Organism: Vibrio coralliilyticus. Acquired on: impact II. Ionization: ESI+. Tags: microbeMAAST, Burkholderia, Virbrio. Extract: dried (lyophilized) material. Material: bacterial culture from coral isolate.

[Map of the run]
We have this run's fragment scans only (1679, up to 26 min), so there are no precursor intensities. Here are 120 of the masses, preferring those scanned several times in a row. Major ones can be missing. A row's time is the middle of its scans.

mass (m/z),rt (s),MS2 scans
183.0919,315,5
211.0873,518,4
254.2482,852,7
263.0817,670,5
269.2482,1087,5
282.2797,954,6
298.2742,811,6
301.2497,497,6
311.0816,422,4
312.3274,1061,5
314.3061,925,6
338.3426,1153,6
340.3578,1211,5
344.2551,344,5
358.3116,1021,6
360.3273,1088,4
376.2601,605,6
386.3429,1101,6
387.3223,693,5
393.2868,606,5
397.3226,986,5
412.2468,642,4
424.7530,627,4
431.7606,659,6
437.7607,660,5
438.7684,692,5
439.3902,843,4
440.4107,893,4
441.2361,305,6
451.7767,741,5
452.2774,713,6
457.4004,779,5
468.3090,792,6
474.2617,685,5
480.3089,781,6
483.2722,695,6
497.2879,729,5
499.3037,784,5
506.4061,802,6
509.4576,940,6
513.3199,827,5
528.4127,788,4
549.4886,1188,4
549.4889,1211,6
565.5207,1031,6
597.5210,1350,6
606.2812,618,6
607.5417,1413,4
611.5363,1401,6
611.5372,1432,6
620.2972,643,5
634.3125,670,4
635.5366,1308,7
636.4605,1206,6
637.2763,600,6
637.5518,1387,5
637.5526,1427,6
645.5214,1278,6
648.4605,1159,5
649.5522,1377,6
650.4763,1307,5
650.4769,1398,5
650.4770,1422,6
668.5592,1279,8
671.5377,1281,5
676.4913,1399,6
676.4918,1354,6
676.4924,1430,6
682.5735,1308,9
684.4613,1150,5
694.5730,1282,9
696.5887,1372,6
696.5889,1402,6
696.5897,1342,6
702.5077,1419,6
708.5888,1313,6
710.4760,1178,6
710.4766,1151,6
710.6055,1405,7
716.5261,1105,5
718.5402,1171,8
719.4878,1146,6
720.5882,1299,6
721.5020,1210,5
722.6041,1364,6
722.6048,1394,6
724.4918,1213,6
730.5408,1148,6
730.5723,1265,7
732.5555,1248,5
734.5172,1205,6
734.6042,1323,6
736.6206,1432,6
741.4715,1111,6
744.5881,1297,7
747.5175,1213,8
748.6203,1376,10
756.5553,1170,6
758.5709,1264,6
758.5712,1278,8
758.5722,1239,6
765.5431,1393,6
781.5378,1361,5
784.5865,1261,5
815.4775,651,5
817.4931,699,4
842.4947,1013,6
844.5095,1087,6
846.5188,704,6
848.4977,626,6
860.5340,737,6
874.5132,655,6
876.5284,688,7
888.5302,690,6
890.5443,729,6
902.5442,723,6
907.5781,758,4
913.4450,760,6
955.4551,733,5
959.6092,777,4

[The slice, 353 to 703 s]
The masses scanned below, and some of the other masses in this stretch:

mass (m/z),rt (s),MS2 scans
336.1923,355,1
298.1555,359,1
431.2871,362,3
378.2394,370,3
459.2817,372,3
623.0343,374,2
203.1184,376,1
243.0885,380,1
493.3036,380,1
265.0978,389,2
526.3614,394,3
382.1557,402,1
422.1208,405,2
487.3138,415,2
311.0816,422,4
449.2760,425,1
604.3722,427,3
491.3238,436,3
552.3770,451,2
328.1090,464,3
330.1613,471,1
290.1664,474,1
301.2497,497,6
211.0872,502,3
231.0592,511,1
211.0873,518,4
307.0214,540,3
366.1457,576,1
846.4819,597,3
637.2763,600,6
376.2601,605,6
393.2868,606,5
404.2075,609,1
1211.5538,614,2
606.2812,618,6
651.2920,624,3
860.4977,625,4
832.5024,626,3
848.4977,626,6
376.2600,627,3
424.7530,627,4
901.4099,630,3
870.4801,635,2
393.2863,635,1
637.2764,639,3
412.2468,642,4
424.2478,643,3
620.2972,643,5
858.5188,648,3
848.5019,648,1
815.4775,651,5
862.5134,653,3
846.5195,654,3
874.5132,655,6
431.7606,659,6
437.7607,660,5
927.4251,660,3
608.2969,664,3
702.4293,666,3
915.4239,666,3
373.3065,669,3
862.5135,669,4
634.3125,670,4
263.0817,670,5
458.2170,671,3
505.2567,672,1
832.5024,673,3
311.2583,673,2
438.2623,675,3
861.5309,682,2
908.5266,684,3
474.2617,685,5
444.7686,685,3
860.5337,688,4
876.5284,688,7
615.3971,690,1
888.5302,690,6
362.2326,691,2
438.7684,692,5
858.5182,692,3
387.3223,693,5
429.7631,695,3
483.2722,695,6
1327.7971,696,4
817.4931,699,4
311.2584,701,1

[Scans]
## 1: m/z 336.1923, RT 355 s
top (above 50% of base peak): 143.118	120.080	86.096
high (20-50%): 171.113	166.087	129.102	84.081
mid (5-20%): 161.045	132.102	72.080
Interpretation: Likely formula C17H25N3O4 ([M+H]+, ion C17H26N3O4+). Estimated probability 0.94.
Peaks:
- 72.080 C4H10N+
- 84.081 C5H10N+
- 86.096 C5H12N+
- 120.080 C8H10N+
- 129.102 C6H13N2O+
- 132.102 C6H14NO2+
- 143.118 C7H15N2O+
- 166.087 C9H12NO2+
- 171.113 C8H15N2O2+
Structure candidates for C17H25N3O4 [M+H]+, most likely first:
- Gly-Leu-Phe, CC(C)CC(NC(=O)CN)C(=O)NC(Cc1ccccc1)C(=O)O, p=0.19
- Leu-Gly-Phe, CC(C)CC(N)C(=O)NCC(=O)NC(Cc1ccccc1)C(=O)O, p=0.05
- Val-Ala-Phe, CC(NC(=O)C(N)C(C)C)C(=O)NC(Cc1ccccc1)C(=O)O, p=0.04
- other, p=0.72

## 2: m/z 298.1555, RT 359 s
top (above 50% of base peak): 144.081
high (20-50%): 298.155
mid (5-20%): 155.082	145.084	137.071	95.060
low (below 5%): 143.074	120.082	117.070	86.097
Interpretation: Likely formula C17H19N3O2 ([M+H]+, ion C17H20N3O2+). Estimated probability 0.80.
Peaks:
- 95.060 C5H7N2+
- 117.070 C9H9+
- 137.071 C7H9N2O+
- 144.081 C10H10N+
- 155.082 C7H11N2O2+
- 298.155 C17H20N3O2+ precursor

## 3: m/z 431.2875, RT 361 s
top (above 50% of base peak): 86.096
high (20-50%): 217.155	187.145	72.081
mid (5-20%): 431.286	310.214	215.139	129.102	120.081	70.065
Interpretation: Ion formula probably C20H39N4O6+. Estimated probability 0.58.
Peaks:
- 70.065 C4H8N+
- 72.081 C4H10N+
- 86.096 C5H12N+
- 120.081 C8H10N+
- 129.102 C6H13N2O+
- 187.145 C9H19N2O2+
- 215.139 C10H19N2O3+
- 217.155 C10H21N2O3+
- 431.286 C20H39N4O6+ precursor

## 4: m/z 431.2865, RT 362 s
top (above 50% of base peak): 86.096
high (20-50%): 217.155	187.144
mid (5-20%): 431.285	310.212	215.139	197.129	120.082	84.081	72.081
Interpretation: Ion formula probably C20H39N4O6+. Estimated probability 0.58.
Peaks:
- 72.081 C4H10N+
- 84.081 C5H10N+
- 86.096 C5H12N+
- 187.144 C9H19N2O2+
- 197.129 C10H17N2O2+
- 215.139 C10H19N2O3+
- 217.155 C10H21N2O3+
- 310.212 C16H28N3O3+
- 431.285 C20H39N4O6+ precursor

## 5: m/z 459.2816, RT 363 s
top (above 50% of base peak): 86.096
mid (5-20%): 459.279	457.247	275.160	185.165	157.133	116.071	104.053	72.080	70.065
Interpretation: Likely formula C21H38N4O7 ([M+H]+, ion C21H39N4O7+). Estimated probability 0.91. Class: Polypeptides. This scan alone may not settle the call.
Peaks:
- 70.065 C4H8N+
- 72.080 C4H10N+
- 86.096 C5H12N+
- 116.071 C5H10NO2+
- 157.133 C8H17N2O+
- 185.165 C10H21N2O+
- 275.160 C12H23N2O5+
- 459.279 C21H39N4O7+ precursor

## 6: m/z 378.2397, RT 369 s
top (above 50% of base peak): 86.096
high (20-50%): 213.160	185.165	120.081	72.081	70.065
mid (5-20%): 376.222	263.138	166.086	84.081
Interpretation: [M+H]+ of C20H31N3O4; a weak lead is Leu-Val-Phe, CC(C)CC(N)C(=O)NC(C(=O)NC(Cc1ccccc1)C(=O)O)C(C)C or something close to it. Estimated probability 0.52. Class: Polypeptides.
Peaks:
- 70.065 C4H8N+
- 72.081 C4H10N+
- 84.081 C5H10N+
- 86.096 C5H12N+
- 120.081 C8H10N+
- 166.086 C9H12NO2+
- 185.165 C10H21N2O+
- 213.160 C11H21N2O2+
- 263.138 C14H19N2O3+
Structure candidates for C20H31N3O4 [M+H]+, most likely first:
- Leu-Val-Phe, CC(C)CC(N)C(=O)NC(C(=O)NC(Cc1ccccc1)C(=O)O)C(C)C, p=0.18
- Ile-Val-Phe, CCC(C)C(N)C(=O)NC(C(=O)NC(Cc1ccccc1)C(=O)O)C(C)C, p=0.09
- Val-Ile-Phe, CCC(C)C(NC(=O)C(N)C(C)C)C(=O)NC(Cc1ccccc1)C(=O)O, p=0.03
- other, p=0.70

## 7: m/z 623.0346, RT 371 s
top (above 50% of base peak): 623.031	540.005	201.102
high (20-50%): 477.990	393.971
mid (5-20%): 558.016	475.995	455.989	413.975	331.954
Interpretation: No formula scored well. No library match.

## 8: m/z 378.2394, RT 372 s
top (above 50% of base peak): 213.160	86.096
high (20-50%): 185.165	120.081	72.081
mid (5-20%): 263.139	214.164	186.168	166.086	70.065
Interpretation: [M+H]+ of C20H31N3O4; a weak lead is Leu-Val-Phe, CC(C)CC(N)C(=O)NC(C(=O)NC(Cc1ccccc1)C(=O)O)C(C)C or something close to it. Estimated probability 0.52. Class: Polypeptides.
Peaks:
- 70.065 C4H8N+
- 72.081 C4H10N+
- 86.096 C5H12N+
- 120.081 C8H10N+
- 166.086 C9H12NO2+
- 185.165 C10H21N2O+
- 213.160 C11H21N2O2+
- 263.139 C14H19N2O3+
Structure candidates for C20H31N3O4 [M+H]+, most likely first:
- Leu-Val-Phe, CC(C)CC(N)C(=O)NC(C(=O)NC(Cc1ccccc1)C(=O)O)C(C)C, p=0.18
- Ile-Val-Phe, CCC(C)C(N)C(=O)NC(C(=O)NC(Cc1ccccc1)C(=O)O)C(C)C, p=0.09
- Val-Ile-Phe, CCC(C)C(NC(=O)C(N)C(C)C)C(=O)NC(Cc1ccccc1)C(=O)O, p=0.03
- other, p=0.70

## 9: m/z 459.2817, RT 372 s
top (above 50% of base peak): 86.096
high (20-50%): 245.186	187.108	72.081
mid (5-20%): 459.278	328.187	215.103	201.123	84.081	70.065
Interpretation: [M+H]+ of C21H38N4O7; a weak lead is CCC(C)C(N)C(=O)NC(CC(C)C)C(=O)NC(CC(=O)O)C(=O)NC(C(=O)O)C(C)C or something close to it. Estimated probability 0.52. Class: Polypeptides.
Peaks:
- 70.065 C4H8N+
- 72.081 C4H10N+
- 84.081 C5H10N+
- 86.096 C5H12N+
- 187.108 C8H15N2O3+
- 201.123 C9H17N2O3+
- 215.103 C9H15N2O4+
- 245.186 C12H25N2O3+
- 328.187 C15H26N3O5+
- 459.278 C21H39N4O7+ precursor

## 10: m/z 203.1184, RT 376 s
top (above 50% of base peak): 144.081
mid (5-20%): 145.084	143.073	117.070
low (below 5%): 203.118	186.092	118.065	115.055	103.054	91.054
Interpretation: Level 2: N-Acetyltryptamine | C12H14N2O | [M+H]+ | CC(=O)NCCc1c[nH]c2ccccc12. (Indoles and derivatives).
Peaks:
- 91.054 C7H7+
- 103.054 C8H7+
- 115.055 C9H7+
- 117.070 C9H9+
- 118.065 C8H8N+ from *c1c[nH]c2ccccc12
- 144.081 C10H10N+ from *CCc1c[nH]c2ccccc12
- 186.092 C12H12NO+
- 203.118 C12H15N2O+ precursor

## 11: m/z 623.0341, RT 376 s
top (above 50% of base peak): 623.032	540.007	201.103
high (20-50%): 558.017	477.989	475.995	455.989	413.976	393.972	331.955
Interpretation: No formula scored well. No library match.

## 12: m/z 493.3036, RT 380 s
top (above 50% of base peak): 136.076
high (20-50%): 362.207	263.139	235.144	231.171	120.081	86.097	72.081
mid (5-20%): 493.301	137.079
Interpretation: Likely formula C25H40N4O6 ([M+H]+, ion C25H41N4O6+). Estimated probability 0.97.
Peaks:
- 72.081 C4H10N+
- 86.097 C5H12N+
- 120.081 C8H10N+
- 136.076 C8H10NO+
- 231.171 C11H23N2O3+
- 235.144 C13H19N2O2+
- 263.139 C14H19N2O3+
- 362.207 C19H28N3O4+
- 493.301 C25H41N4O6+ precursor
Structure candidates for C25H40N4O6 [M+H]+, most likely first:
- CCC(C)C(NC(=O)C(NC(=O)C(NC(=O)C(N)Cc1ccc(O)cc1)C(C)C)C(C)C)C(=O)O (in silico), p=0.07
- CC(C)CC(NC(=O)C(NC(=O)C(NC(=O)C(N)Cc1ccc(O)cc1)C(C)C)C(C)C)C(=O)O (in silico), p=0.05
- other, p=0.88

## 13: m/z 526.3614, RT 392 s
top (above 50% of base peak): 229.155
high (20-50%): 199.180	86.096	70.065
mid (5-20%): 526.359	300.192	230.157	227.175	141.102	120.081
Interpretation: Likely formula C26H47N5O6 ([M+H]+, ion C26H48N5O6+). Estimated probability 0.98.
Peaks:
- 70.065 C4H8N+
- 86.096 C5H12N+
- 120.081 C8H10N+
- 141.102 C7H13N2O+
- 199.180 C11H23N2O+
- 227.175 C12H23N2O2+
- 229.155 C11H21N2O3+
- 300.192 C14H26N3O4+
- 526.359 C26H48N5O6+ precursor

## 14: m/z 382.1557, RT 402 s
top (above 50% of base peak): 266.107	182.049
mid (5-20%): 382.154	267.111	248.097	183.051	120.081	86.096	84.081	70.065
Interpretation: Likely formula C16H23N5O4S ([M+H]+, ion C16H24N5O4S+). Estimated probability 0.93. Class: Purine nucleosides.
Peaks:
- 70.065 C4H8N+
- 84.081 C5H10N+
- 86.096 C5H12N+
- 120.081 C8H10N+
- 182.049 C6H8N5S+
- 248.097 C11H14N5S+
- 266.107 C11H16N5OS+
- 382.154 C16H24N5O4S+ precursor
Structure candidates for C16H23N5O4S [M+H]+, most likely first:
- CSc1nc(NCC=C(C)CO)c2ncn(C3CC(O)C(CO)O3)c2n1 (in silico), p=0.20
- other, p=0.80

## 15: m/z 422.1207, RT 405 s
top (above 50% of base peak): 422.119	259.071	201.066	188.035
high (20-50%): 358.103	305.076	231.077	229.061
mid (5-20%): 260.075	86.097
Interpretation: Likely formula C18H19N3O9 ([M+H]+, ion C18H20N3O9+). Estimated probability 0.73.
Peaks:
- 86.097 C5H12N+
- 188.035 C10H6NO3+
- 201.066 C11H9N2O2+
- 229.061 C12H9N2O3+
- 231.077 C12H11N2O3+
- 259.071 C13H11N2O4+
- 305.076 C14H13N2O6+
- 358.103 C17H16N3O6+
- 422.119 C18H20N3O9+ precursor

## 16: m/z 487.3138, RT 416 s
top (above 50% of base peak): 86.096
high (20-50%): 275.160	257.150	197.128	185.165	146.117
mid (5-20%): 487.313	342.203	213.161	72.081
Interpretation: Likely formula C23H42N4O7 ([M+H]+, ion C23H43N4O7+). Estimated probability 0.97. Class: Polypeptides.
Peaks:
- 72.081 C4H10N+
- 86.096 C5H12N+
- 146.117 C7H16NO2+
- 185.165 C10H21N2O+
- 197.128 C10H17N2O2+
- 213.161 C11H21N2O2+
- 257.150 C12H21N2O4+
- 275.160 C12H23N2O5+
- 342.203 C16H28N3O5+
- 487.313 C23H43N4O7+ precursor

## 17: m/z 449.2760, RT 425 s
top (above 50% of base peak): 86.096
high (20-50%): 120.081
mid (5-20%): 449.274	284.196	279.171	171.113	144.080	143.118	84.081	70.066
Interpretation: Likely formula C23H36N4O5 ([M+H]+, ion C23H37N4O5+). Estimated probability 0.99. Class: Polypeptides.
Peaks:
- 70.066 C4H8N+
- 84.081 C5H10N+
- 86.096 C5H12N+
- 120.081 C8H10N+
- 143.118 C7H15N2O+
- 144.080 C10H10N+
- 171.113 C8H15N2O2+
- 279.171 C15H23N2O3+
- 284.196 C14H26N3O3+
- 449.274 C23H37N4O5+ precursor

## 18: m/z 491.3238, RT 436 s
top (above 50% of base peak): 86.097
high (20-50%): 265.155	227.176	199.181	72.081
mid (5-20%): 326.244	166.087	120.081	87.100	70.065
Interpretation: Likely formula C26H42N4O5 ([M+H]+, ion C26H43N4O5+). Estimated probability 1.00. Class: Polypeptides.
Peaks:
- 70.065 C4H8N+
- 72.081 C4H10N+
- 86.097 C5H12N+
- 120.081 C8H10N+
- 199.181 C11H23N2O+
- 227.176 C12H23N2O2+
- 265.155 C14H21N2O3+
- 326.244 C17H32N3O3+
Structure candidates for C26H42N4O5 [M+H]+, most likely first:
- CC(C)CC(N)C(=O)NC(CC(C)C)C(=O)NC(C(=O)NC(Cc1ccccc1)C(=O)O)C(C)C, p=0.13
- CCC(C)C(NC(=O)C(N)CC(C)C)C(=O)NC(C(=O)NC(Cc1ccccc1)C(=O)O)C(C)C (in silico), p=0.03
- other, p=0.84

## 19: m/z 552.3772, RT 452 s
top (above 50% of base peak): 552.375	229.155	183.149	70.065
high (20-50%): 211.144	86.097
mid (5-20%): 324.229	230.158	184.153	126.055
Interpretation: Likely formula C28H49N5O6 ([M+H]+, ion C28H50N5O6+). Estimated probability 0.93. Class: Carboxylic acids and derivatives.
Peaks:
- 70.065 C4H8N+
- 86.097 C5H12N+
- 126.055 C6H8NO2+
- 183.149 C10H19N2O+
- 211.144 C11H19N2O2+
- 229.155 C11H21N2O3+
- 552.375 C28H50N5O6+ precursor
Structure candidates for C28H49N5O6 [M+H]+, most likely first:
- CC(C)CC(N)C(=O)N1CCCC1C(=O)NC(CC(C)C)C(=O)N1CCCC1C(=O)NC(CC(C)C)C(=O)O, p=0.23
- CCC(C)C(N)C(=O)N1CCCC1C(=O)NC(C(=O)N1CCCC1C(=O)NC(C(=O)O)C(C)CC)C(C)CC (in silico), p=0.08
- other, p=0.69

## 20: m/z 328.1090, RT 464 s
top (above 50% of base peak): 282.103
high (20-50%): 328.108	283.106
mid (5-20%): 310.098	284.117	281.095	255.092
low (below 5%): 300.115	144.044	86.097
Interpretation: Likely formula C20H13N3O2 ([M+H]+, ion C20H14N3O2+). Estimated probability 0.96.
Peaks:
- 255.092 C18H11N2+
- 282.103 C19H12N3+
- 284.117 C19H14N3+
- 310.098 C20H12N3O+
- 328.108 C20H14N3O2+ precursor
Structure candidates for C20H13N3O2 [M+H]+, most likely first:
- 1-(1H-indol-3-yl)-9H-pyrido[3,4-b]indole-3-carboxylic acid, O=C(O)c1cc2c([nH]c3ccccc32)c(-c2c[nH]c3ccccc23)n1, p=0.45
- Bisindolylmaleimide, O=C1N=C(O)C(c2c[nH]c3ccccc23)=C1c1c[nH]c2ccccc12, p=0.07
- 5,8-diphenylpyrido[3,4-d]pyridazine-7-carboxylic acid, O=C(O)c1nc(-c2ccccc2)c2cnncc2c1-c1ccccc1, p=0.05
- O=C1NC(O)c2c1c1c3ccccc3[nH]c1c1[nH]c3ccccc3c21, p=0.03
- other, p=0.40

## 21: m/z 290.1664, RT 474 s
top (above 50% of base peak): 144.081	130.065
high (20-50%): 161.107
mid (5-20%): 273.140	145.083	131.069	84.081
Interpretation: Likely formula C19H19N3 ([M+H]+, ion C19H20N3+). Estimated probability 0.97. Class: Indoles and derivatives.
Peaks:
- 84.081 C5H10N+
- 130.065 C9H8N+
- 144.081 C10H10N+
- 161.107 C10H13N2+

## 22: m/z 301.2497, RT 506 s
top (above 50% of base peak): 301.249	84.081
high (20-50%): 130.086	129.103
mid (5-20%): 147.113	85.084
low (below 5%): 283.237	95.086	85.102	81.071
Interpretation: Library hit: Lys-C10:0; C16H32N2O3; [M+H]+; CCCCCCCCCC(=O)NC(CCCCN)C(=O)O. The spectrum does not separate it from C10:0 N-Acyl Lysine (CCCCCCCCCC(=O)NCCCCC(N)C(=O)O).
Peaks:
- 84.081 C5H10N+
- 95.086 C7H11+
- 129.103 C6H13N2O+
- 130.086 C6H12NO2+
- 147.113 C6H15N2O2+
- 301.249 C16H33N2O3+ precursor

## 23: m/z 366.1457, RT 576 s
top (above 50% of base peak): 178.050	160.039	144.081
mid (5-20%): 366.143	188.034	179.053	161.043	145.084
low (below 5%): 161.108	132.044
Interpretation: Likely formula C20H19N3O4 ([M+H]+, ion C20H20N3O4+). Estimated probability 0.93.
Peaks:
- 144.081 C10H10N+
- 160.039 C9H6NO2+
- 161.108 C10H13N2+
- 178.050 C9H8NO3+
- 188.034 C10H6NO3+
- 366.143 C20H20N3O4+ precursor

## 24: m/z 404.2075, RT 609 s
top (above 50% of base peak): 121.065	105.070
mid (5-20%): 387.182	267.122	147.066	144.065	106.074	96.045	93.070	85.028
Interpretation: Composition C22H30NO6+; not identified further. Estimated probability 1.00.
Peaks:
- 85.028 C4H5O2+
- 93.070 C7H9+
- 105.070 C8H9+
- 121.065 C8H9O+
- 147.066 C6H11O4+
- 267.122 C14H19O5+
- 387.182 C22H27O6+

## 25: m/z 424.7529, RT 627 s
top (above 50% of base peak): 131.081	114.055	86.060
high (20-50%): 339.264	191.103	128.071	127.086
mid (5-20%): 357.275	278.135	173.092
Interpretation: By mass alone: 131.081 C5H11N2O2+, 128.071 C6H10NO2+, 114.055 C5H8NO2+, 86.060 C4H8NO+. No formula scored well. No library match.

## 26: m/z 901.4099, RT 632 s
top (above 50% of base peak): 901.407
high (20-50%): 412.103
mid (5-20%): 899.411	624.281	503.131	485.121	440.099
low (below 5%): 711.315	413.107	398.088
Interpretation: No formula scored well. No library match.

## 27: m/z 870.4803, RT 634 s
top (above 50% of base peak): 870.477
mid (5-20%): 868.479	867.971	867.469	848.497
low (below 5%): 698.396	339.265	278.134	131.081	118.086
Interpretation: Ion formula probably C38H69N7NaO14+. This ion alone may not settle the call.

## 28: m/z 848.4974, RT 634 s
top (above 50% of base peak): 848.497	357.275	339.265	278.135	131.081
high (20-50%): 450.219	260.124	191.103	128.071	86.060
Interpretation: Likely formula C38H69N7O14 ([M+H]+, ion C38H70N7O14+). Estimated probability 0.90.
Peaks:
- 86.060 C4H8NO+
- 128.071 C6H10NO2+
- 131.081 C5H11N2O2+
- 191.103 C7H15N2O4+
- 339.265 C19H35N2O3+
- 848.497 C38H70N7O14+ precursor
Structure candidates for C38H69N7O14 [M+H]+, most likely first:
- CCCCCCCCCCCC(O)CC(=O)NC(CCCN(O)C(C)=O)C(=O)NC(CCCN(O)C(C)=O)C(=O)NC(CO)C(=O)NC(CCCN(O)C(C)=O)C(=O)O (in silico), p=0.20
- other, p=0.80

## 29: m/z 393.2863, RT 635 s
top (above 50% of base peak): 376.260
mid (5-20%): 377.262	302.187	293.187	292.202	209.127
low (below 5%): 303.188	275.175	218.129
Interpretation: Composition C21H37N4O3+; not identified further. Estimated probability 0.97.
Peaks:
- 209.127 C11H17N2O2+
- 292.202 C16H26N3O2+
- 293.187 C16H25N2O3+
- 302.187 C19H26O3+•
- 376.260 C21H34N3O3+

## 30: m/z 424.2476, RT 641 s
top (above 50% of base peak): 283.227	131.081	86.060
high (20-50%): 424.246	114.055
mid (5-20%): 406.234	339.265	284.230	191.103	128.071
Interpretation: [M+H]+ of LPE 14:1, C19H38NO7P (rule-based lipid annotation).
Peaks:
- 86.060 C4H8NO+
- 114.055 C5H8NO2+
- 128.071 C6H10NO2+
- 283.227 C17H31O3+
- 406.234 C19H37NO6P+
- 424.246 C19H39NO7P+ precursor

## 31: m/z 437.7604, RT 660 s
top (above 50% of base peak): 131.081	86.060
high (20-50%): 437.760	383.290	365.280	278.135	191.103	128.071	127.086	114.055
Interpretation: By mass alone: 131.081 C5H11N2O2+, 128.071 C6H10NO2+, 114.055 C5H8NO2+, 86.060 C4H8NO+. No formula scored well. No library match.

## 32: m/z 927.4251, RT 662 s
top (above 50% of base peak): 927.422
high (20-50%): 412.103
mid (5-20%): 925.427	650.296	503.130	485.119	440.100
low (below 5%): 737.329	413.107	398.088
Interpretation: No formula scored well. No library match.

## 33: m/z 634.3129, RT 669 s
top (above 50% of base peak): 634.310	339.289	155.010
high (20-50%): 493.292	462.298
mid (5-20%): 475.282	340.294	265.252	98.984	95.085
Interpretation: Precursor loses C2H8NO4P to 493.292. By mass alone: 95.085 C7H11+. No formula scored well. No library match.

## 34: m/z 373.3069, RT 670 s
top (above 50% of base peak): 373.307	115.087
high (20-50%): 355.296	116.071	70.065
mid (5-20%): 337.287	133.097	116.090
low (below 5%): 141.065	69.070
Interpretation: Likely formula C20H40N2O4 ([M+H]+, ion C20H41N2O4+). Estimated probability 0.99. Class: Carboxylic acids and derivatives.
Peaks:
- 70.065 C4H8N+
- 115.087 C5H11N2O+
- 116.071 C5H10NO2+
- 133.097 C5H13N2O2+
- 355.296 C20H39N2O3+
- 373.307 C20H41N2O4+ precursor

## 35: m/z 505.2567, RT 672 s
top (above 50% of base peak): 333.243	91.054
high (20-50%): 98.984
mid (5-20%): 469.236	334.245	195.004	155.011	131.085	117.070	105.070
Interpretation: Probably LPG 18:4, C24H41O9P, as [M+H]+. Estimated probability 0.77.
Peaks:
- 91.054 C7H7+
- 98.984 H4O4P+
- 105.070 C8H9+
- 117.070 C9H9+
- 131.085 C10H11+
- 155.011 C3H8O5P+
- 333.243 C21H33O3+
- 469.236 C24H38O7P+

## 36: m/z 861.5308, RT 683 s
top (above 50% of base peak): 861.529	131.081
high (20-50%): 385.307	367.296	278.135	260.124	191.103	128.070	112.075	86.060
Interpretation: Ion formula probably C39H73N8O13+. This ion alone may not settle the call. Estimated probability 0.50.
Peaks:
- 86.060 C4H8NO+
- 112.075 C6H10NO+
- 128.070 C6H10NO2+
- 131.081 C5H11N2O2+
- 191.103 C7H15N2O4+
- 367.296 C21H39N2O3+
- 861.529 C39H73N8O13+ precursor

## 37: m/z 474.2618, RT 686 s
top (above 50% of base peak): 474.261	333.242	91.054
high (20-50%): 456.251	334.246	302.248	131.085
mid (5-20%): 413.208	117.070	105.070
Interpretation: LPE 18:4, C23H40NO7P, [M+H]+; lysophosphatidylethanolamine by its class-specific fragments.
Peaks:
- 91.054 C7H7+
- 105.070 C8H9+
- 117.070 C9H9+
- 131.085 C10H11+
- 302.248 C20H32NO+
- 333.242 C21H33O3+
- 413.208 C21H34O6P+
- 456.251 C23H39NO6P+
- 474.261 C23H41NO7P+ precursor

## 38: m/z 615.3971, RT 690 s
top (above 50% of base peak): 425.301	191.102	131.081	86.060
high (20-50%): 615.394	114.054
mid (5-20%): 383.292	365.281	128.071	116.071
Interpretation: By mass alone: 131.081 C5H11N2O2+, 128.071 C6H10NO2+, 116.071 C5H10NO2+, 114.054 C5H8NO2+, 86.060 C4H8NO+. No formula scored well. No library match.

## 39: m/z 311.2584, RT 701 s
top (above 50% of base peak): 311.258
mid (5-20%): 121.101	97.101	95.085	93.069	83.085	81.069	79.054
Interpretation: Composition C19H35O3+; not identified further. Estimated probability 1.00. Class: Glycerolipids. Possibly formed in the source.
Peaks:
- 79.054 C6H7+
- 81.069 C6H9+
- 83.085 C6H11+
- 93.069 C7H9+
- 95.085 C7H11+
- 97.101 C7H13+
- 121.101 C9H13+
- 311.258 C19H35O3+ precursor

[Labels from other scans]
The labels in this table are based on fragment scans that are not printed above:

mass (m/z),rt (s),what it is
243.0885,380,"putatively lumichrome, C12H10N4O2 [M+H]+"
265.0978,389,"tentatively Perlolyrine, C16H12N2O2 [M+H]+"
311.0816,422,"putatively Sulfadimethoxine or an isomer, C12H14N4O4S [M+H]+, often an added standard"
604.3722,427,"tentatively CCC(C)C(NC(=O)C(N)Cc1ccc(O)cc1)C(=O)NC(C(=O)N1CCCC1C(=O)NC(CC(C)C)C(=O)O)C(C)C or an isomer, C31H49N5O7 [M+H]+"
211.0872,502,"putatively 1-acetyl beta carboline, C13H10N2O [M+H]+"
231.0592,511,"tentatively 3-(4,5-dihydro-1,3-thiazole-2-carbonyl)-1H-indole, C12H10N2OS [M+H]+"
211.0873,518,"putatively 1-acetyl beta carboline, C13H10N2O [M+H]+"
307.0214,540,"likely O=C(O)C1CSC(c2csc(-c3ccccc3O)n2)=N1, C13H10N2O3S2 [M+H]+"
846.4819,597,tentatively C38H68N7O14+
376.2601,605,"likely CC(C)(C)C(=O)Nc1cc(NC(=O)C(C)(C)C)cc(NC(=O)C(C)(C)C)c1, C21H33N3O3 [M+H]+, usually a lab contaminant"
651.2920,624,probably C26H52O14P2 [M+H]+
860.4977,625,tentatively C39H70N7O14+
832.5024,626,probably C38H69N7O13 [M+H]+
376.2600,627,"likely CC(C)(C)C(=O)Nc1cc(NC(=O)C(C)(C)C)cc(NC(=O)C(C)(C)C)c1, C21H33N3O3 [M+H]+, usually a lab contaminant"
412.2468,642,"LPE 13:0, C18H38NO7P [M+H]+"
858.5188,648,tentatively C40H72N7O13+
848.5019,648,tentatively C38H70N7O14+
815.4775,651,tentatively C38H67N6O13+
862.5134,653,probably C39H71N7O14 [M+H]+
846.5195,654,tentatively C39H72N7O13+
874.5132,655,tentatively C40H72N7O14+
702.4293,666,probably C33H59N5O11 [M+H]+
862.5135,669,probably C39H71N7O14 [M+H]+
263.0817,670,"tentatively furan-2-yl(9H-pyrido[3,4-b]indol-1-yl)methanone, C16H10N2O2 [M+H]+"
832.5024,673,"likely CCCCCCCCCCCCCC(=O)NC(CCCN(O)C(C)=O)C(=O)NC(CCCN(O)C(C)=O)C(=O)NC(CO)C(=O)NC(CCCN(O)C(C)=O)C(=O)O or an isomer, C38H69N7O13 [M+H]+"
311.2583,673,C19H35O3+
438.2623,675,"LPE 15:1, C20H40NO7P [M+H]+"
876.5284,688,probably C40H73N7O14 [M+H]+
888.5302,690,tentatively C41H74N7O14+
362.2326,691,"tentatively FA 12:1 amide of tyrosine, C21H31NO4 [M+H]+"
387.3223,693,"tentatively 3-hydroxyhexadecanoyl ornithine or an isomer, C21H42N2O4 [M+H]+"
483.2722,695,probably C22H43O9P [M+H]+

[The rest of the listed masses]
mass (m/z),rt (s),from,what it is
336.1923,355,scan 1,probably C17H25N3O4 [M+H]+
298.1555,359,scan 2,probably C17H19N3O2 [M+H]+
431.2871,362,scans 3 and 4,tentatively C20H39N4O6+
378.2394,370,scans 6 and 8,"tentatively Leu-Val-Phe or an isomer, C20H31N3O4 [M+H]+"
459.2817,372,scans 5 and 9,"tentatively CCC(C)C(N)C(=O)NC(CC(C)C)C(=O)NC(CC(=O)O)C(=O)NC(C(=O)O)C(C)C or an isomer, C21H38N4O7 [M+H]+"
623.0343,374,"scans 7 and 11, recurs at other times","unassigned (perhaps background, or a peak's tail)"
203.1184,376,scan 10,"putatively N-Acetyltryptamine, C12H14N2O [M+H]+"
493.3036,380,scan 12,probably C25H40N4O6 [M+H]+
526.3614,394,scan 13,probably C26H47N5O6 [M+H]+
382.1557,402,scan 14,probably C16H23N5O4S [M+H]+
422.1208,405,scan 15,probably C18H19N3O9 [M+H]+
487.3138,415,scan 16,probably C23H42N4O7 [M+H]+
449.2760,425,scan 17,probably C23H36N4O5 [M+H]+
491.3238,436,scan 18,probably C26H42N4O5 [M+H]+
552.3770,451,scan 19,probably C28H49N5O6 [M+H]+
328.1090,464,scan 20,probably C20H13N3O2 [M+H]+
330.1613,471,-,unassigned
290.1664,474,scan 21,probably C19H19N3 [M+H]+
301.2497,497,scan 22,"putatively Lys-C10:0 or an isomer, C16H32N2O3 [M+H]+"
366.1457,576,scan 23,probably C20H19N3O4 [M+H]+
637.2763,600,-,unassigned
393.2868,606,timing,"probably [M+NH4]+ of the molecule that gives 376.2601 (C21H33N3O3), usually a lab contaminant"
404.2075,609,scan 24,C22H30NO6+
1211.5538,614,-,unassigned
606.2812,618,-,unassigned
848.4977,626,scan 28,probably C38H69N7O14 [M+H]+
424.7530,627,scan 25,unassigned
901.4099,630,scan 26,unassigned
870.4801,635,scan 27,tentatively C38H69N7NaO14+
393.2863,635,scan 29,C21H37N4O3+
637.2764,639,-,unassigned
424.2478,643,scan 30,"LPE 14:1, C19H38NO7P [M+H]+"
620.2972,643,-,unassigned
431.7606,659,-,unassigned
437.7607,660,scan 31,unassigned
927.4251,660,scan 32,unassigned
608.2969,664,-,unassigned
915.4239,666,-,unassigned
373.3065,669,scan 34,probably C20H40N2O4 [M+H]+
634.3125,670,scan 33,unassigned
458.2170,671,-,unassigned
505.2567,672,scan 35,"likely LPG 18:4, C24H41O9P [M+H]+"
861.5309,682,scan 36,tentatively C39H73N8O13+
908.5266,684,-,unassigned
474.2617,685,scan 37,"LPE 18:4, C23H40NO7P [M+H]+"
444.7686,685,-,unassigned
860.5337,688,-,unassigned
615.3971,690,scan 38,unassigned
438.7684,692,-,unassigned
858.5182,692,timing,probably [M+H-H2O]+ of the molecule that gives 876.5284 (C40H73N7O14)
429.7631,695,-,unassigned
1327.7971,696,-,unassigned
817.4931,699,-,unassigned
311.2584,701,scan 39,C19H35O3+

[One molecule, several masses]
- At 605 s, 2 masses probably come from one molecule, likely CC(C)(C)C(=O)Nc1cc(NC(=O)C(C)(C)C)cc(NC(=O)C(C)(C)C)c1 (C21H33N3O3), usually a lab contaminant: 376.2601 [M+H]+ and 393.2868 [M+NH4]+.
- At 688 s, 2 masses probably come from one molecule, C40H73N7O14: 876.5284 [M+H]+ and 858.5182 [M+H-H2O]+.